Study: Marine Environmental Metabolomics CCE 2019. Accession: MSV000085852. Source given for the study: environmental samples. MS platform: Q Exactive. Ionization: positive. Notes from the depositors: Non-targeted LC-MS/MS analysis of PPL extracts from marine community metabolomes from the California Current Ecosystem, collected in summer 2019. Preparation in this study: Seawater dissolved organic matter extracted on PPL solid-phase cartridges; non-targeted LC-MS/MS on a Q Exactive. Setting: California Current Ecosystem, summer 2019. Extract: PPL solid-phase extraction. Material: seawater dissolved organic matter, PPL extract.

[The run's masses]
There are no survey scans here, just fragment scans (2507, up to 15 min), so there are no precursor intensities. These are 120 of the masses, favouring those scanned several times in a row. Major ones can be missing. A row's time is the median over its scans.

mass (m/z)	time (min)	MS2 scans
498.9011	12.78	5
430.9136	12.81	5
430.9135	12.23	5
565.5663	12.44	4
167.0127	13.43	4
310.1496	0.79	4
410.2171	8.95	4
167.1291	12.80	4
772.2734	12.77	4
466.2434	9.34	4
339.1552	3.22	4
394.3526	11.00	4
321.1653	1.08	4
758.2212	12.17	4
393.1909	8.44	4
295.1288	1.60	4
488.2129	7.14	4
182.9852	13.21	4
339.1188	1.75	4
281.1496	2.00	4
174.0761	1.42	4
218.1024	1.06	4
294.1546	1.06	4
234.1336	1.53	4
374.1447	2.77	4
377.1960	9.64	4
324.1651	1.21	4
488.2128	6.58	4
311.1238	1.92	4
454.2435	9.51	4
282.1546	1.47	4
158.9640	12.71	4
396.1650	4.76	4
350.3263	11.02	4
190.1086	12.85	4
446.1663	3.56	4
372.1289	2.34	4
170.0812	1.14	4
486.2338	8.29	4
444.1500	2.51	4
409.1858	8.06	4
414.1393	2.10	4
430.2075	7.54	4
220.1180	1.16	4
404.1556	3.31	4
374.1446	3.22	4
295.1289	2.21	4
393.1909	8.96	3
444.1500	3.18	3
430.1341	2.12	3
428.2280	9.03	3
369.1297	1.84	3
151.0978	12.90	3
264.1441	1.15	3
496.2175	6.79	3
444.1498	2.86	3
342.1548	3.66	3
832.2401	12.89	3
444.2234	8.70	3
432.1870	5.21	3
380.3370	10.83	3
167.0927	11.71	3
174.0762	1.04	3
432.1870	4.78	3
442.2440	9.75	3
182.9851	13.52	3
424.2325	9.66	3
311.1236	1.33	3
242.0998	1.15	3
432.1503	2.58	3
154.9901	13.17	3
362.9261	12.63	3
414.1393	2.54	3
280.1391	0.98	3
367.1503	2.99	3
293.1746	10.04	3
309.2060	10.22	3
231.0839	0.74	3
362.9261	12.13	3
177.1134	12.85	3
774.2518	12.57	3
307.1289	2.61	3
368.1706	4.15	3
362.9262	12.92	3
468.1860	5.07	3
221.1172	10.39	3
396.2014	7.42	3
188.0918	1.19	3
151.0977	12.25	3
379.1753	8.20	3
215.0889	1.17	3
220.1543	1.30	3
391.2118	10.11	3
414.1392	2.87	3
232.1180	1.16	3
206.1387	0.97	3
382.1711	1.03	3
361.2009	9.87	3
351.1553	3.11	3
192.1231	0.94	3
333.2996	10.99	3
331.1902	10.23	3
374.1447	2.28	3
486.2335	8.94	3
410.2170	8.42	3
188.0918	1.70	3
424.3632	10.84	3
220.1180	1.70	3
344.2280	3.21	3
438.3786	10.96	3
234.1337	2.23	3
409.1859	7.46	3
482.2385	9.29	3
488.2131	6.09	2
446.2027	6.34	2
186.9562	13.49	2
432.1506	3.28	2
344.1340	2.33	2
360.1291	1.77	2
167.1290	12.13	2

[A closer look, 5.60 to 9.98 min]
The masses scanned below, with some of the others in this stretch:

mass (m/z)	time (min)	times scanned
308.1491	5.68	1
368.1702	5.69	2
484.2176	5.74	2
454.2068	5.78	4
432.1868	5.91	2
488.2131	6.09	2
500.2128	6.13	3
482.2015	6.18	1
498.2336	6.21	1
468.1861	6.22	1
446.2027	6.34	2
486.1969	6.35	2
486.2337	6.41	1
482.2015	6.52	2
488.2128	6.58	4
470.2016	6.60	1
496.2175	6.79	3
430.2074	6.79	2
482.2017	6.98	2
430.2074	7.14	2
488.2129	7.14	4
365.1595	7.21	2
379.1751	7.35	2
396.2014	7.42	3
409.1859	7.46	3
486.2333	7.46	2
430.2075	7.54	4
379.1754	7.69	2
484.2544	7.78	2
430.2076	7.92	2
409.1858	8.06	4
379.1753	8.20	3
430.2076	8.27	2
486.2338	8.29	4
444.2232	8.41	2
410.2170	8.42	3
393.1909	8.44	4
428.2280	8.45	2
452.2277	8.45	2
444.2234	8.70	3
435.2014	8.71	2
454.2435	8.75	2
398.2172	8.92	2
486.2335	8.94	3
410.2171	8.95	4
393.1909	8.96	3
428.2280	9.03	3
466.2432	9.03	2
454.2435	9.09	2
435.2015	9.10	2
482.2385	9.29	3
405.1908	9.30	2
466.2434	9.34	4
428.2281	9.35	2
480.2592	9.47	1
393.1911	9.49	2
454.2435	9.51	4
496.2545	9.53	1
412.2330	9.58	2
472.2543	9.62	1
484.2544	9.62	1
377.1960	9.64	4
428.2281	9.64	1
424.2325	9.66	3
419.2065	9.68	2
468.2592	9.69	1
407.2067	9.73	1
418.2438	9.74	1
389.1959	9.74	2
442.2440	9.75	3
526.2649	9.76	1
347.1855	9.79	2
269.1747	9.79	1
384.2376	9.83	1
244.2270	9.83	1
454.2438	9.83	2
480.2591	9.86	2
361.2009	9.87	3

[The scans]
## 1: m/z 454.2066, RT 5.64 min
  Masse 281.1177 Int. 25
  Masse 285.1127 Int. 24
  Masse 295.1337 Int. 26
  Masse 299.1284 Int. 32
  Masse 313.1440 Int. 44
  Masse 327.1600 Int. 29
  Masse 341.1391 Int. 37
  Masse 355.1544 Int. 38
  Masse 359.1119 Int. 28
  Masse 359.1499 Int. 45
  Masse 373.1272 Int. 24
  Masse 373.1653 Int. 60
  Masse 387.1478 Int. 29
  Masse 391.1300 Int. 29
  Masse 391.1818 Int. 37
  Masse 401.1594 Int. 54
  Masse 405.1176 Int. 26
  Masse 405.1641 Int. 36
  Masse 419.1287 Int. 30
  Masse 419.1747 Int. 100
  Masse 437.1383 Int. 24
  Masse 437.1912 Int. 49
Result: Ion formula C22H32NO9+; adduct and structure open. A better scan would help confirm this.

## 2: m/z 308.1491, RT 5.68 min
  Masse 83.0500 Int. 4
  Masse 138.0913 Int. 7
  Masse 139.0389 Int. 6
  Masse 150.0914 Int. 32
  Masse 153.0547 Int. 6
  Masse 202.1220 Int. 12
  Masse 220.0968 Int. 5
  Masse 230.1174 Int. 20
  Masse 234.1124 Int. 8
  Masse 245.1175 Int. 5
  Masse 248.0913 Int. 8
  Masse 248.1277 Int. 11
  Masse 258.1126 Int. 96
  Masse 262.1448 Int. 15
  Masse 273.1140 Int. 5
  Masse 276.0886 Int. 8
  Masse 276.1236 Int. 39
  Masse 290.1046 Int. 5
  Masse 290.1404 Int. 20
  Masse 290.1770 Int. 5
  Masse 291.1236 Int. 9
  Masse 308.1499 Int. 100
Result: C16H22NO5+; most likely C16H21NO5 as [M+H]+. No structure assigned.
Peaks:
83.0500 C5H7O+
138.0913 C8H12NO+
139.0389 C7H7O3+
150.0914 C9H12NO+
153.0547 C8H9O3+
220.0968 C12H14NO3+
230.1174 C14H16NO2+
234.1124 C13H16NO3+
245.1175 C15H17O3+
258.1126 C15H16NO3+
262.1448 C15H20NO3+
273.1140 C16H17O4+
276.1236 C15H18NO4+
290.1404 C16H20NO4+
291.1236 C16H19O5+
308.1499 precursor

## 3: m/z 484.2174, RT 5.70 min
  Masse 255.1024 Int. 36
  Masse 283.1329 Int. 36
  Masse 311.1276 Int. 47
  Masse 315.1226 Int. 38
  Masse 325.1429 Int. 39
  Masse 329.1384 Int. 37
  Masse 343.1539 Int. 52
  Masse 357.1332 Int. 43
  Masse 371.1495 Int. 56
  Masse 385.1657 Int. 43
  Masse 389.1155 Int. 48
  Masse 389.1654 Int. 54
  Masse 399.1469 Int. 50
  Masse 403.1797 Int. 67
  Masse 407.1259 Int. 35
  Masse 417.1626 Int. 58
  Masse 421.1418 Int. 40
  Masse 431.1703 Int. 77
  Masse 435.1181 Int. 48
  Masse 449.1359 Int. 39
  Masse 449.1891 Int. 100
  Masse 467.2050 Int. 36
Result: Ion formula C23H34NO10+; adduct and structure open.

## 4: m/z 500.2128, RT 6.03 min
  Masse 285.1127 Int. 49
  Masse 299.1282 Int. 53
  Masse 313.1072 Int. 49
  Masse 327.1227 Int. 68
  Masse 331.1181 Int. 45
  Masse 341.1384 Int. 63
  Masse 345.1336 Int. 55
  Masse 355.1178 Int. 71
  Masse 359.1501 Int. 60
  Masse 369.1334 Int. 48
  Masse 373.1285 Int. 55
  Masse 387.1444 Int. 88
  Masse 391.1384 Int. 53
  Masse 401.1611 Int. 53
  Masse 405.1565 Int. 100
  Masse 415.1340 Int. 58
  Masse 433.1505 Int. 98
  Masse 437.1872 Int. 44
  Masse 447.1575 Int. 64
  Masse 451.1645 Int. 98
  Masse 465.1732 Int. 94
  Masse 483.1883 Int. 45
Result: Best ion formula, uncertain: C23H34NO11+.
Peaks:
341.1384 C20H21O5+
355.1178 C20H19O6+
359.1501 C20H23O6+
369.1334 C21H21O6+
373.1285 C20H21O7+
387.1444 C21H23O7+
391.1384 C20H23O8+
401.1611 C22H25O7+
405.1565 C21H25O8+
433.1505 C22H25O9+
483.1883 C23H31O11+

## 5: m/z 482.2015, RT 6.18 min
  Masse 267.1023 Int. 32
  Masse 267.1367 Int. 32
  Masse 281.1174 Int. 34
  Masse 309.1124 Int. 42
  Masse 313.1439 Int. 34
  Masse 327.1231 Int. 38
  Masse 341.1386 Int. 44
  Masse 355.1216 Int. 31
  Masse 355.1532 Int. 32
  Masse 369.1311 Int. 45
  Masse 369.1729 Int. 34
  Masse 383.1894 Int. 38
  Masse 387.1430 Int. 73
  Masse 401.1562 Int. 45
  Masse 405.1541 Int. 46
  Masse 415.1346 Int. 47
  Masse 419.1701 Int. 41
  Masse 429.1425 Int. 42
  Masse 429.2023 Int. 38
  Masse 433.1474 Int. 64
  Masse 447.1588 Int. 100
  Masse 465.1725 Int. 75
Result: Ion formula C23H32NO10+; adduct and structure open.

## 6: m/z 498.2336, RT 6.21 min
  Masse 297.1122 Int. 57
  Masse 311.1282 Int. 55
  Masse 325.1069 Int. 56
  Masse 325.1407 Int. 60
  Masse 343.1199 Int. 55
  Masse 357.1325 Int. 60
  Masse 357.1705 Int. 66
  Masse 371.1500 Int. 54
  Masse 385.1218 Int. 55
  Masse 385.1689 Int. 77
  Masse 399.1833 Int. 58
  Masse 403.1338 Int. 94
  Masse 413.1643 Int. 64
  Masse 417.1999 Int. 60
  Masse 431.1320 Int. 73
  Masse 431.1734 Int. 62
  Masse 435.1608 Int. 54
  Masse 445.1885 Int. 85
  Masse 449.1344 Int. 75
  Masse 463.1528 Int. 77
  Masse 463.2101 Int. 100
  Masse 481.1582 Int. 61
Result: Ion formula C24H36NO10+; adduct and structure open. A better scan would help confirm this. Much of the strong signal is not assigned to this ion.

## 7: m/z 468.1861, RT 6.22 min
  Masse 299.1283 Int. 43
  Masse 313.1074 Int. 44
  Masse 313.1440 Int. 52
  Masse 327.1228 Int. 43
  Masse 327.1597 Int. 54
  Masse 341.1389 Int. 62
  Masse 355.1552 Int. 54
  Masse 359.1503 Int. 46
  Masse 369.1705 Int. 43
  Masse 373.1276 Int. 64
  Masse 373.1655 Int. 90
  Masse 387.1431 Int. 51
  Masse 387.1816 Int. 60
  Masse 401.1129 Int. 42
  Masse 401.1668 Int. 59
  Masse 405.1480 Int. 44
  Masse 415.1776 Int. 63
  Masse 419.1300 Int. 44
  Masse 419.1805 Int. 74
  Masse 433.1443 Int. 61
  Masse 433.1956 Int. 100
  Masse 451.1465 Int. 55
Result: C22H30NO10+; most likely C22H26O10 as [M+NH4]+. No structure assigned.

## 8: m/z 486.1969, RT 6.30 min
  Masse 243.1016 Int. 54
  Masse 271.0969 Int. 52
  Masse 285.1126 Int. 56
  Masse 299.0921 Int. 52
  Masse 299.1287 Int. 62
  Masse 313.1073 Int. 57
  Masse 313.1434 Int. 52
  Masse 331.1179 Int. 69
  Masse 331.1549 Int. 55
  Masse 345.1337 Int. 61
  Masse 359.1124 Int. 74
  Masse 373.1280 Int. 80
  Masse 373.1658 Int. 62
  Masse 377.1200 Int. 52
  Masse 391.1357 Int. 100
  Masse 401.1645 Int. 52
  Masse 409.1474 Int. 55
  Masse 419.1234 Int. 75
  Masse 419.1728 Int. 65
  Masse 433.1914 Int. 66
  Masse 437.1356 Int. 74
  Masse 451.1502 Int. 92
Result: C22H32NO11+; most likely C22H28O11 as [M+NH4]+. No structure assigned.
Peaks:
243.1016 C15H15O3+
313.1434 C19H21O4+
331.1549 C19H23O5+
345.1337 C19H21O6+
359.1124 C19H19O7+
373.1280 C20H21O7+
373.1658 C21H25O6+

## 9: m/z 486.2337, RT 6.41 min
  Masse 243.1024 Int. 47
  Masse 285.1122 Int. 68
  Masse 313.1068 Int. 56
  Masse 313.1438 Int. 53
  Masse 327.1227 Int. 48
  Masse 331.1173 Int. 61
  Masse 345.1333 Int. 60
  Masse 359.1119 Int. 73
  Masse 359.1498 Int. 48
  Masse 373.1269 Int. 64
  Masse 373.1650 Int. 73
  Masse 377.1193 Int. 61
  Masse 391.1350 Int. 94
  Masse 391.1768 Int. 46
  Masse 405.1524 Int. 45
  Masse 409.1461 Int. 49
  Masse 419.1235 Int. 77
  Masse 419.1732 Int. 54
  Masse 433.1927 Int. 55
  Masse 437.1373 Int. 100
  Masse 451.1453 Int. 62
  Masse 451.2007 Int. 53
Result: Ion formula C23H36NO10+; adduct and structure open.

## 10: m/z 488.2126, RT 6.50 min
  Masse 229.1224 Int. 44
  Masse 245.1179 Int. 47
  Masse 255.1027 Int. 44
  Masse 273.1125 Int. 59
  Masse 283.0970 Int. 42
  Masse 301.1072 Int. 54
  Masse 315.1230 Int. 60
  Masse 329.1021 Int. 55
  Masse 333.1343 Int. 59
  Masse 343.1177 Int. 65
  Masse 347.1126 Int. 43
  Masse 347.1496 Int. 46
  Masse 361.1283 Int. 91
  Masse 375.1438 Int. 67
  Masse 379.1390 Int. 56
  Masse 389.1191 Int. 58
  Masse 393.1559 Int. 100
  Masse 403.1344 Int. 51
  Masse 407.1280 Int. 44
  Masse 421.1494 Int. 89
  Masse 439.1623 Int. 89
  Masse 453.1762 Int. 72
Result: C22H34NO11+; most likely C22H30O11 as [M+NH4]+. No structure assigned.
Peaks:
229.1224 C15H17O2+
245.1179 C15H17O3+
255.1027 C16H15O3+
343.1177 C19H19O6+
347.1496 C19H23O6+
361.1283 C19H21O7+
375.1438 C20H23O7+
379.1390 C19H23O8+
393.1559 C20H25O8+
421.1494 C21H25O9+
439.1623 C21H27O10+
453.1762 C22H29O10+

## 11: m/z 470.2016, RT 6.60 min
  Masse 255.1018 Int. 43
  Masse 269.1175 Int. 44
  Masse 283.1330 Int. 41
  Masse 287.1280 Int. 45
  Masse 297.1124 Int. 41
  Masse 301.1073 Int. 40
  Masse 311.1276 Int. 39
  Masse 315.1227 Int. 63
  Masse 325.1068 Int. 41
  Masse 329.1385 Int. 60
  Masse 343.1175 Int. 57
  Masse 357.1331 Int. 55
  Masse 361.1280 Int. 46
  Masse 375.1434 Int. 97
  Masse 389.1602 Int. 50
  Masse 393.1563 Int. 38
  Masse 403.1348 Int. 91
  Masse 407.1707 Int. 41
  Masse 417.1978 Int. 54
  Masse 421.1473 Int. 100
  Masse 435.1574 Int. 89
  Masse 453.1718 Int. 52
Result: C22H32NO10+; most likely C22H28O10 as [M+NH4]+. No structure assigned.
Peaks:
255.1018 C16H15O3+
287.1280 C17H19O4+
311.1276 C19H19O4+
329.1385 C19H21O5+
343.1175 C19H19O6+
357.1331 C20H21O6+
361.1280 C19H21O7+
389.1602 C21H25O7+
393.1563 C20H25O8+
407.1707 C21H27O8+

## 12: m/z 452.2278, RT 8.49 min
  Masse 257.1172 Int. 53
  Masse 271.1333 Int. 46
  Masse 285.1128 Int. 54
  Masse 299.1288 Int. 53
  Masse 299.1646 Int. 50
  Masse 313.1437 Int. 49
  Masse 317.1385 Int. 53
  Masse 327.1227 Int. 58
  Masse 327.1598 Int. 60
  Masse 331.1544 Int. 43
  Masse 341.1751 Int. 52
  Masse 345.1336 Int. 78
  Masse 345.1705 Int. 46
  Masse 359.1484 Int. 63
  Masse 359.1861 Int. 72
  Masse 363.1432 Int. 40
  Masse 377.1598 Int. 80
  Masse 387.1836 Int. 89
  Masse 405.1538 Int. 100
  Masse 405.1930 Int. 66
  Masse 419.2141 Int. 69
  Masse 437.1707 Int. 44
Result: Best ion formula, uncertain: C23H34NO8+.
Peaks:
257.1172 C16H17O3+
271.1333 C17H19O3+
299.1646 C19H23O3+
317.1385 C18H21O5+
327.1598 C20H23O4+
331.1544 C19H23O5+
341.1751 C21H25O4+
345.1705 C20H25O5+
359.1861 C21H27O5+
377.1598 C20H25O7+
405.1930 C22H29O7+

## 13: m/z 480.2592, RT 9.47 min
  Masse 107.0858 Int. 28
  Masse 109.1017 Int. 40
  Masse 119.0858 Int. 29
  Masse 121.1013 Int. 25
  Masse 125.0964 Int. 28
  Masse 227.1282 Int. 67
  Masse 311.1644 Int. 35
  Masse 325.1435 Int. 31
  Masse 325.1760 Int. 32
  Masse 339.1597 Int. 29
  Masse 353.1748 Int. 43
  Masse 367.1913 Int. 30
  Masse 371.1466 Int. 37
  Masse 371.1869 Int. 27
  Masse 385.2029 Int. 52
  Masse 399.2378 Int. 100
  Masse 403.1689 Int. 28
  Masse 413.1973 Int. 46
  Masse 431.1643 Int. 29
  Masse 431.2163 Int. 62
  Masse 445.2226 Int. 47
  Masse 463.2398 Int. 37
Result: C25H38NO8+; most likely C25H34O8 as [M+NH4]+. No structure assigned.
Peaks:
107.0858 C8H11+
109.1017 C8H13+
119.0858 C9H11+
121.1013 C9H13+
125.0964 C8H13O+
227.1282 C12H19O4+
353.1748 C22H25O4+
367.1913 C23H27O4+
371.1869 C22H27O5+
385.2029 C23H29O5+
399.2378 C21H35O7+
413.1973 C24H29O6+
445.2226 C25H33O7+

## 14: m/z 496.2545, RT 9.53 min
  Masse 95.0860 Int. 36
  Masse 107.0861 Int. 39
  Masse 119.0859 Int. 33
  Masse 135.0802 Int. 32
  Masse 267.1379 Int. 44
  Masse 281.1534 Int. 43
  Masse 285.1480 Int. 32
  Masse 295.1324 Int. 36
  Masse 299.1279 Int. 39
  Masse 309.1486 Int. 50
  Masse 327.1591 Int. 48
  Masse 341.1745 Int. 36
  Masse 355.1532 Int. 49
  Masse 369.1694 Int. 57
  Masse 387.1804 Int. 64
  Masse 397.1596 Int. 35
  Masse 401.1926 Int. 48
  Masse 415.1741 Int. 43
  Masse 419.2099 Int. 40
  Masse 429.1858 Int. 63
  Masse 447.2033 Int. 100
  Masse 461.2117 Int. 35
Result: C25H38NO9+; most likely C25H34O9 as [M+NH4]+. No structure assigned.
Peaks:
95.0860 C7H11+
107.0861 C8H11+
119.0859 C9H11+
135.0802 C9H11O+
267.1379 C18H19O2+
369.1694 C22H25O5+
387.1804 C22H27O6+
447.2033 C24H31O8+

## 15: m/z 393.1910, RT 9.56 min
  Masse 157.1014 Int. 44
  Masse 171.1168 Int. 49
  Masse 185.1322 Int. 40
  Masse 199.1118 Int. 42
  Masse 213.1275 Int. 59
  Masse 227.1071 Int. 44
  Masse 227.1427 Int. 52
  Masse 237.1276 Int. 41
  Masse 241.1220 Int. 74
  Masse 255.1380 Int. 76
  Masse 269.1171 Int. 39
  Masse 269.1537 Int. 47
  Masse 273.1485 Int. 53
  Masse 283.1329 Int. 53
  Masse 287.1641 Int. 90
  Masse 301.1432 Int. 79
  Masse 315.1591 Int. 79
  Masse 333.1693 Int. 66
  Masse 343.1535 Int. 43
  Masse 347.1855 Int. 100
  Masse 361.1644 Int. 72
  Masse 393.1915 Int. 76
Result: C21H29O7+; most likely C21H28O7 as [M+H]+. No structure assigned.
Peaks:
157.1014 C12H13+
171.1168 C13H15+
185.1322 C14H17+
199.1118 C14H15O+
213.1275 C15H17O+
227.1071 C15H15O2+
255.1380 C17H19O2+
269.1537 C18H21O2+
273.1485 C17H21O3+
283.1329 C18H19O3+
287.1641 C18H23O3+
301.1432 C18H21O4+
315.1591 C19H23O4+
347.1855 C20H27O5+
361.1644 C20H25O6+
393.1915 precursor

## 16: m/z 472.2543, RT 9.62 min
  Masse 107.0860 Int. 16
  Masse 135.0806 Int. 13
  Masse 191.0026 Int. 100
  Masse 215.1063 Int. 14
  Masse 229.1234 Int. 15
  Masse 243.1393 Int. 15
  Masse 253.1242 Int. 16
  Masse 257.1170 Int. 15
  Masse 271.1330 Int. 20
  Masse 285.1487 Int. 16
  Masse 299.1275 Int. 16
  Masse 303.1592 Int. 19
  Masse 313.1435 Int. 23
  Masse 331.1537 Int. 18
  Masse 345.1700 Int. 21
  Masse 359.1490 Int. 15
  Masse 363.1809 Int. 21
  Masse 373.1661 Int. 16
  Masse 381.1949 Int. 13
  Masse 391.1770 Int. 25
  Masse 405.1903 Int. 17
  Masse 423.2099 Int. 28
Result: C23H38NO9+; most likely C23H34O9 as [M+NH4]+. No structure assigned.

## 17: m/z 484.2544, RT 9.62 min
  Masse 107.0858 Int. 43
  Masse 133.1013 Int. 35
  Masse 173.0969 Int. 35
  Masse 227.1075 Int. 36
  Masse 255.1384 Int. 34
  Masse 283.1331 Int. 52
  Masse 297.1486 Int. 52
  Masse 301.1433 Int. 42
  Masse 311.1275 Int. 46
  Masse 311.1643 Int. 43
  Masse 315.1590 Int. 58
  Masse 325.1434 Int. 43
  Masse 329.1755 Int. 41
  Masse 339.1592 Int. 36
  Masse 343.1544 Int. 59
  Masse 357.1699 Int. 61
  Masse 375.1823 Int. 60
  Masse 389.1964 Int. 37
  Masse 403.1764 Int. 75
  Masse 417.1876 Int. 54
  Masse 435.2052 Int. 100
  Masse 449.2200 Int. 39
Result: Ion formula C24H38NO9+; adduct and structure open.
Peaks:
107.0858 C8H11+
133.1013 C10H13+
173.0969 C12H13O+
227.1075 C15H15O2+
255.1384 C17H19O2+
339.1592 C21H23O4+
357.1699 C21H25O5+
375.1823 C21H27O6+
389.1964 C22H29O6+
403.1764 C22H27O7+
449.2200 C24H33O8+

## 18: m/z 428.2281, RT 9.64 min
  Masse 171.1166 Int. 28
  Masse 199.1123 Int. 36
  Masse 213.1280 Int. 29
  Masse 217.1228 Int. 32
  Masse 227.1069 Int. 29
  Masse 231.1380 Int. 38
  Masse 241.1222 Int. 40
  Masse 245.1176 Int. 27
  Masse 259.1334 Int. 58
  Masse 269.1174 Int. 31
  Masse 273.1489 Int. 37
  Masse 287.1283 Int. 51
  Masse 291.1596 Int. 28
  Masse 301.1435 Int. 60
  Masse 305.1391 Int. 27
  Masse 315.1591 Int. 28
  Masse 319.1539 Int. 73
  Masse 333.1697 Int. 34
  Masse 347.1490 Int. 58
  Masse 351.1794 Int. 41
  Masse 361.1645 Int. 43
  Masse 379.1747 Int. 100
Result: C21H34NO8+; most likely C21H30O8 as [M+NH4]+. No structure assigned.
Peaks:
171.1166 C13H15+
199.1123 C14H15O+
213.1280 C15H17O+
217.1228 C14H17O2+
227.1069 C15H15O2+
231.1380 C15H19O2+
291.1596 C17H23O4+
301.1435 C18H21O4+
315.1591 C19H23O4+
319.1539 C18H23O5+
333.1697 C19H25O5+
347.1490 C19H23O6+
361.1645 C20H25O6+

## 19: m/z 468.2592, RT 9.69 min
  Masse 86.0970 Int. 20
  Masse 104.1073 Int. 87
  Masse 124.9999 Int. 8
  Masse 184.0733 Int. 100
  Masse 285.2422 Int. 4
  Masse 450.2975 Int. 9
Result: Low-mass fragments fit 104.1073 C5H14NO+, 86.0970 C5H12N+. Commonly read as 104.1073 (choline), though other structures fit.

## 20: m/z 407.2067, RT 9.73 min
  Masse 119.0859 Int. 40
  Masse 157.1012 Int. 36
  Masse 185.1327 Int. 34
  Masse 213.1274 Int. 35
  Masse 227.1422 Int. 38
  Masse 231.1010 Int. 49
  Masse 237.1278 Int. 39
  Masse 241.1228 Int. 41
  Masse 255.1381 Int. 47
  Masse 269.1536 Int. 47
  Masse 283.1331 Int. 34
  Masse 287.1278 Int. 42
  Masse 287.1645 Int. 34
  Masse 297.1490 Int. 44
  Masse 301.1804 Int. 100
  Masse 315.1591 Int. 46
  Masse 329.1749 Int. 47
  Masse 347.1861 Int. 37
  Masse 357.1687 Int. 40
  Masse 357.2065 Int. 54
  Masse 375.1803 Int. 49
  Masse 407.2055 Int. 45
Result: C22H31O7+; most likely C22H30O7 as [M+H]+. No structure assigned.
Peaks:
119.0859 C9H11+
157.1012 C12H13+
185.1327 C14H17+
213.1274 C15H17O+
241.1228 C16H17O2+
255.1381 C17H19O2+
269.1536 C18H21O2+
287.1278 C17H19O4+
287.1645 C18H23O3+
297.1490 C19H21O3+
301.1804 C19H25O3+
315.1591 C19H23O4+
329.1749 C20H25O4+
347.1861 C20H27O5+
375.1803 C21H27O6+
407.2055 precursor

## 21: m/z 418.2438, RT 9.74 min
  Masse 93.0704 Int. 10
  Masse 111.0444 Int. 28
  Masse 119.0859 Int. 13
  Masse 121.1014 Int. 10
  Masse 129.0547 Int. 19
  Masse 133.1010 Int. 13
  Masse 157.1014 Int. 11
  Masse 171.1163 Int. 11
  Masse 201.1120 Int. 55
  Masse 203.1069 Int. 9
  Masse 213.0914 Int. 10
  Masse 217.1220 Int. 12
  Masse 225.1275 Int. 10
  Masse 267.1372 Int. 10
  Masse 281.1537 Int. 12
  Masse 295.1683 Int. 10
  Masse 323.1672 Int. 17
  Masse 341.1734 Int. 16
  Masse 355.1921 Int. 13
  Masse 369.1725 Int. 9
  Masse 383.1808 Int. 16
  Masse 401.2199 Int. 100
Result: Ion formula C20H36NO8+; adduct and structure open.

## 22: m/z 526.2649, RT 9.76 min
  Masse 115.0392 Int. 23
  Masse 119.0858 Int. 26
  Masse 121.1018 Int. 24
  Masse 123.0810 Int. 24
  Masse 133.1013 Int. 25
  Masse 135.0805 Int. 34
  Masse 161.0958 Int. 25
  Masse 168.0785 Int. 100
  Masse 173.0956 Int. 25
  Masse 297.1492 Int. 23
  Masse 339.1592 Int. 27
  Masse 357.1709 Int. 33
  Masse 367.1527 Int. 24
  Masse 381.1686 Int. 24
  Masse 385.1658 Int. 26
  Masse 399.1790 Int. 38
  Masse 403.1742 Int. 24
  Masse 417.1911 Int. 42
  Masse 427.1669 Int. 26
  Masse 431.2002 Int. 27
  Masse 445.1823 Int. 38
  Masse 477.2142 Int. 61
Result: C26H40NO10+; most likely C26H36O10 as [M+NH4]+. No structure assigned.
Peaks:
115.0392 C5H7O3+
119.0858 C9H11+
121.1018 C9H13+
123.0810 C8H11O+
133.1013 C10H13+
135.0805 C9H11O+
161.0958 C11H13O+
168.0785 C9H12O3+•
417.1911 C23H29O7+
477.2142 C25H33O9+

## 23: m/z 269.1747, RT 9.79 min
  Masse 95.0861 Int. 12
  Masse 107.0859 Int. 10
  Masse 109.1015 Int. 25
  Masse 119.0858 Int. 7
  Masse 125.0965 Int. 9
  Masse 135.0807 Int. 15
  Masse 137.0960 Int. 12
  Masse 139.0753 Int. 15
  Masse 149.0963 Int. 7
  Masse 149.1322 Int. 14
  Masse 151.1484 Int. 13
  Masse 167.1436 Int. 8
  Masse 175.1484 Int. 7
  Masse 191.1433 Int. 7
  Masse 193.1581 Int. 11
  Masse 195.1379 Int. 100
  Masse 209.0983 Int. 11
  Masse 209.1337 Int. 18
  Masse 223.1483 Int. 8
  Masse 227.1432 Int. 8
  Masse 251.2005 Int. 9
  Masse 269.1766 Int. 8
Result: C15H25O4+; most likely C15H24O4 as [M+H]+. No structure assigned.
Peaks:
95.0861 C7H11+
107.0859 C8H11+
109.1015 C8H13+
119.0858 C9H11+
125.0965 C8H13O+
135.0807 C9H11O+
137.0960 C9H13O+
139.0753 C8H11O2+
149.0963 C10H13O+
149.1322 C11H17+
151.1484 C11H19+
167.1436 C11H19O+
175.1484 C13H19+
191.1433 C13H19O+
195.1379 C12H19O2+
269.1766 precursor

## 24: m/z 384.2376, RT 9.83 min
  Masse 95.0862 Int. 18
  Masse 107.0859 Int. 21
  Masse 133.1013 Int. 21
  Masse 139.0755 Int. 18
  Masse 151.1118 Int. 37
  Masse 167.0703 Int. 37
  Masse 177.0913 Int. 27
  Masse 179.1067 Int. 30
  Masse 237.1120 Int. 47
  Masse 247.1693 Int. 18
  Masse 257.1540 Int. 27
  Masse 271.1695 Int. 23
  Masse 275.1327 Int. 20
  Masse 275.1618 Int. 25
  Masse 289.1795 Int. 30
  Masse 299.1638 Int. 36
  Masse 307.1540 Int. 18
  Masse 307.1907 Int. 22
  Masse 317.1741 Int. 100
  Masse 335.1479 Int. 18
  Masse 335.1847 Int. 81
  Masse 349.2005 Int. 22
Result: C20H34NO6+; most likely C20H30O6 as [M+NH4]+. No structure assigned.
Peaks:
95.0862 C7H11+
107.0859 C8H11+
133.1013 C10H13+
139.0755 C8H11O2+
151.1118 C10H15O+
167.0703 C9H11O3+
177.0913 C11H13O2+
179.1067 C11H15O2+
237.1120 C13H17O4+
247.1693 C16H23O2+
257.1540 C17H21O2+
271.1695 C18H23O2+
307.1540 C17H23O5+
307.1907 C18H27O4+

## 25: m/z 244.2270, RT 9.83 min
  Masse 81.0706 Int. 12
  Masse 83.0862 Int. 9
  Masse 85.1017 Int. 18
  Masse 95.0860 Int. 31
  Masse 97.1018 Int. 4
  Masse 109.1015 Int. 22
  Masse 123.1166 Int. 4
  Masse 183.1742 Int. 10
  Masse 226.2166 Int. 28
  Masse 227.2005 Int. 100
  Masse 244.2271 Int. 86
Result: [M+H]+ of C14H29NO2; a weak lead is N-lauroylethanolamine, CCCCCCCCCCCC(=O)NCCO or something close to it. Likely class: Organonitrogen compounds.
Peaks:
81.0706 C6H9+
83.0862 C6H11+
85.1017 C6H13+
95.0860 C7H11+
109.1015 C8H13+
123.1166 C9H15+
183.1742 C12H23O+
226.2166 C14H28NO+
227.2005 C14H27O2+
244.2271 precursor

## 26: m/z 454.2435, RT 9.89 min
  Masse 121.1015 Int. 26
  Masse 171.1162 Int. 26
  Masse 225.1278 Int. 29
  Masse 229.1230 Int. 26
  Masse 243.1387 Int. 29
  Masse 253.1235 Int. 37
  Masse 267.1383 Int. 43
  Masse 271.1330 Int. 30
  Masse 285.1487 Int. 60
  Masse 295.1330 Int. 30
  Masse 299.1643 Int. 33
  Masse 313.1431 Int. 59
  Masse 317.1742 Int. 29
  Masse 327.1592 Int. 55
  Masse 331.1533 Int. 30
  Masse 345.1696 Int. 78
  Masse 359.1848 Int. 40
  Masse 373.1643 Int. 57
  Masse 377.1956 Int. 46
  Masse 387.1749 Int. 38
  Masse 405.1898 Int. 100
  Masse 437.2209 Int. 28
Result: C23H36NO8+; most likely C23H32O8 as [M+NH4]+. No structure assigned.
Peaks:
121.1015 C9H13+
225.1278 C16H17O+
229.1230 C15H17O2+
243.1387 C16H19O2+
327.1592 C20H23O4+
345.1696 C20H25O5+
373.1643 C21H25O6+
377.1956 C21H29O6+

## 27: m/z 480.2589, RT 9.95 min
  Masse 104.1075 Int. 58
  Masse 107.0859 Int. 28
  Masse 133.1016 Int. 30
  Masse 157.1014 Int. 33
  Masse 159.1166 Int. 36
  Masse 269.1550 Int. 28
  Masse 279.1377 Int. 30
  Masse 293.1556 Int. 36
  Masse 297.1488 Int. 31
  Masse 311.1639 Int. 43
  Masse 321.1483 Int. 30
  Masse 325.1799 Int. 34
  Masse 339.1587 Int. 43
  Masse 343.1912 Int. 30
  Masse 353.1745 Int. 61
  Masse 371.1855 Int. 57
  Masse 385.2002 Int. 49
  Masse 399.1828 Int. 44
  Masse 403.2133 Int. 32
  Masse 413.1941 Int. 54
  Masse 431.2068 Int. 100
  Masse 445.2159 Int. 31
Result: Ion formula C25H38NO8+; adduct and structure open.
Peaks:
107.0859 C8H11+
133.1016 C10H13+
157.1014 C12H13+
159.1166 C12H15+
269.1550 C18H21O2+
343.1912 C21H27O4+
353.1745 C22H25O4+
371.1855 C22H27O5+
399.1828 C23H27O6+
403.2133 C23H31O6+
431.2068 C24H31O7+

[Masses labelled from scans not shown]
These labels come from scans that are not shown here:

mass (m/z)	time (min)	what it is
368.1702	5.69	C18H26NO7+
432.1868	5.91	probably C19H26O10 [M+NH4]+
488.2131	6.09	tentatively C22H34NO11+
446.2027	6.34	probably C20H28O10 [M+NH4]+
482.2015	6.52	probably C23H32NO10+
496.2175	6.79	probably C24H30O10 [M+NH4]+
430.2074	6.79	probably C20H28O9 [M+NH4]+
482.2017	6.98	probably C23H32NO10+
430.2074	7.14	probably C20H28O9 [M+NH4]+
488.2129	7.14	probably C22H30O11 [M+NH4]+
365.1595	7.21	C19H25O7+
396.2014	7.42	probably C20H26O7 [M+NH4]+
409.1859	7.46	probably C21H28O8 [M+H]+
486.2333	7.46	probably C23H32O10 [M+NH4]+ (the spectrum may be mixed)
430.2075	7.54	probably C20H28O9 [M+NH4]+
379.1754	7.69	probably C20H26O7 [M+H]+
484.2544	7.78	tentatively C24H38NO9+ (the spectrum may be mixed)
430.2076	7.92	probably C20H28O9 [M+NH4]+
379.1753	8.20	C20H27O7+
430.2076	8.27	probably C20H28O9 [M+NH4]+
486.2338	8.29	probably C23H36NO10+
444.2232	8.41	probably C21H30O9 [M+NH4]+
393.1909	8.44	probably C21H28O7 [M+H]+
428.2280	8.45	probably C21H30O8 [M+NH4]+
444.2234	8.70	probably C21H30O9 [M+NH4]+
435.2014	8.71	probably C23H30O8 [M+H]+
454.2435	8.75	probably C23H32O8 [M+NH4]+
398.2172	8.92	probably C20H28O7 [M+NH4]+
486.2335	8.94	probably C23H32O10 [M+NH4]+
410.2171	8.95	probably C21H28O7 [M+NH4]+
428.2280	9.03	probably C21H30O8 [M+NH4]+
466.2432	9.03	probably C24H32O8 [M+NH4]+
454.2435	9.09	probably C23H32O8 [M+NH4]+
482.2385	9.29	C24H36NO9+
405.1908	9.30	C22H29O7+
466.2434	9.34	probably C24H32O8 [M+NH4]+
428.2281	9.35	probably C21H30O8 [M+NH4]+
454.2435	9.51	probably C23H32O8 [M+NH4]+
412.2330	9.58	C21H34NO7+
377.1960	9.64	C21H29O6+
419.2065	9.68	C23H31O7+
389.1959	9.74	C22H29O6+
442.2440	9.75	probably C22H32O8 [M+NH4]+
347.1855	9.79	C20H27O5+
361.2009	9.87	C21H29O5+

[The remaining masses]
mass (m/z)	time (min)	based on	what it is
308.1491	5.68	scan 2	probably C16H21NO5 [M+H]+
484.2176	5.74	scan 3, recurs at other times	probably C23H34NO10+ (perhaps background, or a peak's tail)
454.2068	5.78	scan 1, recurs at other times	probably C22H32NO9+ (perhaps background, or a peak's tail)
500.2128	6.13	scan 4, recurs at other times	tentatively C23H34NO11+ (perhaps background, or a peak's tail)
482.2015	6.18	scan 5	probably C23H32NO10+
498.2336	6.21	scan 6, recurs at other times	probably C24H36NO10+ (the spectrum may be mixed) (perhaps background, or a peak's tail)
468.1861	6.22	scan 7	probably C22H26O10 [M+NH4]+
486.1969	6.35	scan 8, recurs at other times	probably C22H28O11 [M+NH4]+ (perhaps background, or a peak's tail)
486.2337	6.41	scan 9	probably C23H36NO10+
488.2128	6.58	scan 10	probably C22H30O11 [M+NH4]+
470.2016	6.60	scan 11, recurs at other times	probably C22H28O10 [M+NH4]+ (perhaps background, or a peak's tail)
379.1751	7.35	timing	probably [M+H]+ of the molecule that gives 396.2014 (C20H26O7)
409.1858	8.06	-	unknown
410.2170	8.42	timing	probably [M+NH4]+ of the molecule that gives 393.1909 (C21H28O7)
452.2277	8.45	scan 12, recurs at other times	tentatively C23H34NO8+ (perhaps background, or a peak's tail)
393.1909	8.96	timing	probably [M+H-H2O]+ of the molecule that gives 428.2280 (C21H30O8)
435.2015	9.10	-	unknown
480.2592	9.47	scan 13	probably C25H34O8 [M+NH4]+
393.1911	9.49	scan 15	probably C21H28O7 [M+H]+
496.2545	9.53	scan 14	probably C25H34O9 [M+NH4]+
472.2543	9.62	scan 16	probably C23H34O9 [M+NH4]+
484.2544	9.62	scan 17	C24H38NO9+
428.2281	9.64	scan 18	probably C21H30O8 [M+NH4]+
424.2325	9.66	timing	probably [M+NH4]+ of the molecule that gives 407.2067 (C22H30O7)
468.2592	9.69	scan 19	unknown
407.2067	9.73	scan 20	probably C22H30O7 [M+H]+
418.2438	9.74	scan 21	probably C20H36NO8+
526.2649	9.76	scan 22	probably C26H36O10 [M+NH4]+
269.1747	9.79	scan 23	probably C15H24O4 [M+H]+
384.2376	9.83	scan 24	probably C20H30O6 [M+NH4]+
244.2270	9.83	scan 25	tentatively N-lauroylethanolamine or an isomer, C14H29NO2 [M+H]+
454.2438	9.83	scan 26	probably C23H32O8 [M+NH4]+
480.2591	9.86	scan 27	C25H38NO8+

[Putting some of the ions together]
- At 7.42 min, 2 masses probably come from one molecule, C20H26O7: 396.2014 [M+NH4]+ and 379.1751 [M+H]+.
- At 8.44 min, 2 masses probably come from one molecule, C21H28O7: 393.1909 [M+H]+ and 410.2170 [M+NH4]+.
- At 9.03 min, 2 masses probably come from one molecule, C21H30O8: 428.2280 [M+NH4]+ and 393.1909 [M+H-H2O]+.
- At 9.73 min, 2 masses probably come from one molecule, C22H30O7: 407.2067 [M+H]+ and 424.2325 [M+NH4]+.